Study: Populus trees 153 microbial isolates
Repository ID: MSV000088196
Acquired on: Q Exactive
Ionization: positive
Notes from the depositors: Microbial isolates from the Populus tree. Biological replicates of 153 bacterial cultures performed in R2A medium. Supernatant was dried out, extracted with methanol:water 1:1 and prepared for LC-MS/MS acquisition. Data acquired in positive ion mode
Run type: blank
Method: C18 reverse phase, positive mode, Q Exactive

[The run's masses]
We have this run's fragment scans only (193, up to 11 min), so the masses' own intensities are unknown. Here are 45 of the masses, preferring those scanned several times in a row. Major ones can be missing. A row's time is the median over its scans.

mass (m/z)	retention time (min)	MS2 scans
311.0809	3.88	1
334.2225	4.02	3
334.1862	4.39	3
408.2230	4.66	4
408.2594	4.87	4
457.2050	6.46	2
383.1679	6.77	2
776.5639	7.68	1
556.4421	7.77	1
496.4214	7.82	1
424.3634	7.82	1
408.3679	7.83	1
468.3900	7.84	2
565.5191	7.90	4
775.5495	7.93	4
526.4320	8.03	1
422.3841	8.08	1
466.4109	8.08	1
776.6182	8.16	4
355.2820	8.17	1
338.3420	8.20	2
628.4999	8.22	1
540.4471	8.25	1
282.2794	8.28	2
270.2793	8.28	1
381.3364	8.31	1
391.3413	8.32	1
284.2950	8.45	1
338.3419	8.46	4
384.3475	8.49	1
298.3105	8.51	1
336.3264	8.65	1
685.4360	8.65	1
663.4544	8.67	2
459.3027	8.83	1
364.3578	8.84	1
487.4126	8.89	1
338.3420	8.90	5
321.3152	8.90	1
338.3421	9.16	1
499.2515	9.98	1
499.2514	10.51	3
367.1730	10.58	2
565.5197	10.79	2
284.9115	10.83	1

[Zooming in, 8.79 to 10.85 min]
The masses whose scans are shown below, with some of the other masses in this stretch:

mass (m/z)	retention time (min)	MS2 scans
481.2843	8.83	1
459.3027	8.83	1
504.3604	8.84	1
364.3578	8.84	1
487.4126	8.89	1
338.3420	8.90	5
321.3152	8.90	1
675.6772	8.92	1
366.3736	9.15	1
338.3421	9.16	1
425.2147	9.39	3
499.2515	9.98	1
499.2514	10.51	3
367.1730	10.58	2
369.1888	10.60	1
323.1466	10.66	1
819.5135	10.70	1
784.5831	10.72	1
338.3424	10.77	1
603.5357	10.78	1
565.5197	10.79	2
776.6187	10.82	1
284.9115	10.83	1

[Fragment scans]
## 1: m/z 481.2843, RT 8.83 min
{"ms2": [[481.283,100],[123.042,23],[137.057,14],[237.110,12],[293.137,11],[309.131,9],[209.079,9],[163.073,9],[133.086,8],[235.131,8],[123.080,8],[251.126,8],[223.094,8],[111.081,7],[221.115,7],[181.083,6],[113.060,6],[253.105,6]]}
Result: Composition C28H43NaO3P+; not identified further. Another ion of the same compound would help confirm this.

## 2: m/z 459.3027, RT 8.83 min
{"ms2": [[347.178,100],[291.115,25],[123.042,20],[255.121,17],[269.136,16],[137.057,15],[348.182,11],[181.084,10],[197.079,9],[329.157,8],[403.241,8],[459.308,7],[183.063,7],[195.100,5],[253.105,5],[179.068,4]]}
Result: C28H44O3P+; most likely C28H43O3P as [M+H]+. No structure assigned. Class: Benzene and substituted derivatives.
Chance of each structure for C28H43O3P [M+H]+:
  bis(2,4-ditert-butylphenyl) hydrogen phosphite, CC(C)(C)c1ccc(OP(O)Oc2ccc(C(C)(C)C)cc2C(C)(C)C)c(C(C)(C)C)c1 (0.47)
  bis(3,4-ditert-butylphenyl) hydrogen phosphite, CC(C)(C)c1ccc(OP(O)Oc2ccc(C(C)(C)C)c(C(C)(C)C)c2)cc1C(C)(C)C (0.04)
  bis(2,6-ditert-butylphenyl) hydrogen phosphite, CC(C)(C)c1cccc(C(C)(C)C)c1OP(O)Oc1c(C(C)(C)C)cccc1C(C)(C)C (0.04)
  something else (0.45)
Fragment ions:
  291.115 C16H20O3P+
  347.178 C20H28O3P+
  403.241 C24H36O3P+ (C4H8 lost)
  459.308 precursor

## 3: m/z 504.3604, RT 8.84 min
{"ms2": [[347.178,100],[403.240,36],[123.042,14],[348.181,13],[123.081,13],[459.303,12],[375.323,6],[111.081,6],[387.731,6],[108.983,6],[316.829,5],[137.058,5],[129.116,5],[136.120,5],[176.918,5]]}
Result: Losses from the precursor: C2H7N to 459.303. Small ions: 111.081 C7H11O+. No formula scored well. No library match.

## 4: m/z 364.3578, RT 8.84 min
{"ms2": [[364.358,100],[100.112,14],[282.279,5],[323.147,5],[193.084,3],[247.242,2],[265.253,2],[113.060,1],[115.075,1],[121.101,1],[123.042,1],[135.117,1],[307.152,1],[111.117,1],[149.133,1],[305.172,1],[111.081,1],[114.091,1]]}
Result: A weak lead: FA 18:1 amide of cyclohexylamine, C24H45NO, [M+H]+.
Fragment ions:
  100.112 C6H14N+
  111.081 C7H11O+
  111.117 C8H15+
  114.091 C6H12NO+
  135.117 C10H15+
  149.133 C11H17+
  247.242 C18H31+
  265.253 C18H33O+ (C6H13N lost)
  282.279 C18H36NO+ (C6H10 lost)
  364.358 precursor

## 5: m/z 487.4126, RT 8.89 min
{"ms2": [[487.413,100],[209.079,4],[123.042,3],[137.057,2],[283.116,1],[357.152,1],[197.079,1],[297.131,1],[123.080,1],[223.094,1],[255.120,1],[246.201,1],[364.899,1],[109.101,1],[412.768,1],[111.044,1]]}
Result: Small ions: 109.101 C8H13+. No formula scored well. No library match.

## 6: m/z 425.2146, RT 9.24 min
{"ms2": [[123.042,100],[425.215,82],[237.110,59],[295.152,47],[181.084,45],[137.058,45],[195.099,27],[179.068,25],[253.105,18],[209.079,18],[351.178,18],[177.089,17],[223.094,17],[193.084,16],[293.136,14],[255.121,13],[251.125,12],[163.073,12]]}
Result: C20H34NaO8+; most likely C20H34O8 as [M+Na]+. No structure assigned.
Fragment ions:
  137.058 C6H10NaO2+
  163.073 C8H12NaO2+
  177.089 C9H14NaO2+
  179.068 C8H12NaO3+
  181.084 C8H14NaO3+
  193.084 C9H14NaO3+
  195.099 C9H16NaO3+
  209.079 C9H14NaO4+
  223.094 C10H16NaO4+
  237.110 C11H18NaO4+
  251.125 C12H20NaO4+
  253.105 C11H18NaO5+
  255.121 C11H20NaO5+
  293.136 C14H22NaO5+
  295.152 C14H24NaO5+
  351.178 C17H28NaO6+ (C3H6O2 lost)
  425.215 precursor

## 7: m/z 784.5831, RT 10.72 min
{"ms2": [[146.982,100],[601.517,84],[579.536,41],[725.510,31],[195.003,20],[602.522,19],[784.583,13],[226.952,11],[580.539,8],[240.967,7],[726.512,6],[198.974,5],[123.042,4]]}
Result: Best ion formula, uncertain: C42H84NNaO8P+. Class: Glycerophospholipids.
Fragment ions:
  146.982 C2H5NaO4P+
  195.003 C3H9NaO6P+
  579.536 C37H71O4+
  725.510 C39H75NaO8P+ (C3H9N lost)
  784.583 precursor

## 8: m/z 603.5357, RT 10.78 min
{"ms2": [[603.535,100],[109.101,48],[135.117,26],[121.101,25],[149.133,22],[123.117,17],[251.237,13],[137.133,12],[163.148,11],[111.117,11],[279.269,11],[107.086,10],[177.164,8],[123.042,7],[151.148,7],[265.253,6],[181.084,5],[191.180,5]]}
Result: C39H71O4+; most likely C39H72O5 as [M+H-H2O]+. No structure assigned.
Fragment ions:
  107.086 C8H11+
  109.101 C8H13+
  111.117 C8H15+
  123.117 C9H15+
  135.117 C10H15+
  137.133 C10H17+
  149.133 C11H17+
  151.148 C11H19+
  163.148 C12H19+
  177.164 C13H21+
  191.180 C14H23+
  251.237 C17H31O+
  265.253 C18H33O+
  279.269 C19H35O+
  603.535 precursor

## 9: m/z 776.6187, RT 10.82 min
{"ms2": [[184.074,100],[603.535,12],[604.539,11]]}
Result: Level 3: PC 35:0 | C43H86NO8P | [M+H]+.
Fragment ions:
  184.074 C5H15NO4P+

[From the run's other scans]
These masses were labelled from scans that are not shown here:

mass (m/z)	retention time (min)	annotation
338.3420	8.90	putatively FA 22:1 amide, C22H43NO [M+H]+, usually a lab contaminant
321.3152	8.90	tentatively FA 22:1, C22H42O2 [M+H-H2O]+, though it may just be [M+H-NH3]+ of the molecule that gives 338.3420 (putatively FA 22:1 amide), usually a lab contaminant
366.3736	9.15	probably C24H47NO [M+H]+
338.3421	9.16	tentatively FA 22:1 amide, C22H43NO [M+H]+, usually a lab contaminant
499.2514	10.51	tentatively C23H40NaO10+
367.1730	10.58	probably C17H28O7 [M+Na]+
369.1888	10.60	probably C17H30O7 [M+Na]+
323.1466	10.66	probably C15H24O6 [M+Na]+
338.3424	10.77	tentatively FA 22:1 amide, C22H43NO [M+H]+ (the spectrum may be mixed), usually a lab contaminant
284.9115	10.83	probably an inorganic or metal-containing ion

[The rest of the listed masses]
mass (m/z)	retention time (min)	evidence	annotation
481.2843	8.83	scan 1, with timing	probably [M+Na]+ of the molecule that gives 459.3027 (C28H43O3P)
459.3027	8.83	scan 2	probably C28H43O3P [M+H]+
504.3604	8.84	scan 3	unlabelled
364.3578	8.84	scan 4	tentatively FA 18:1 amide of cyclohexylamine, C24H45NO [M+H]+, usually a lab contaminant
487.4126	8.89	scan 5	unlabelled
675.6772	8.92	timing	probably [2M+H]+ of the molecule that gives 338.3420 (putatively FA 22:1 amide), usually a lab contaminant
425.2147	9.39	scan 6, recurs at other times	probably C20H34O8 [M+Na]+ (perhaps background, or a peak's tail)
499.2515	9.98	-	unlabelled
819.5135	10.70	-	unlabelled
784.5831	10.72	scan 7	tentatively C42H84NNaO8P+
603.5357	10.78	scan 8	probably C39H72O5 [M+H-H2O]+
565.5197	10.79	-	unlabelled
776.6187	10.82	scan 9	PC 35:0, C43H86NO8P [M+H]+

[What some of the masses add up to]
- At 8.83 min, 2 masses probably come from one molecule, C28H43O3P: 459.3027 [M+H]+ and 481.2843 [M+Na]+.
- At 8.90 min, 2 masses probably come from one molecule, putatively FA 22:1 amide (C22H43NO), usually a lab contaminant: 338.3420 [M+H]+ and 675.6772 [2M+H]+.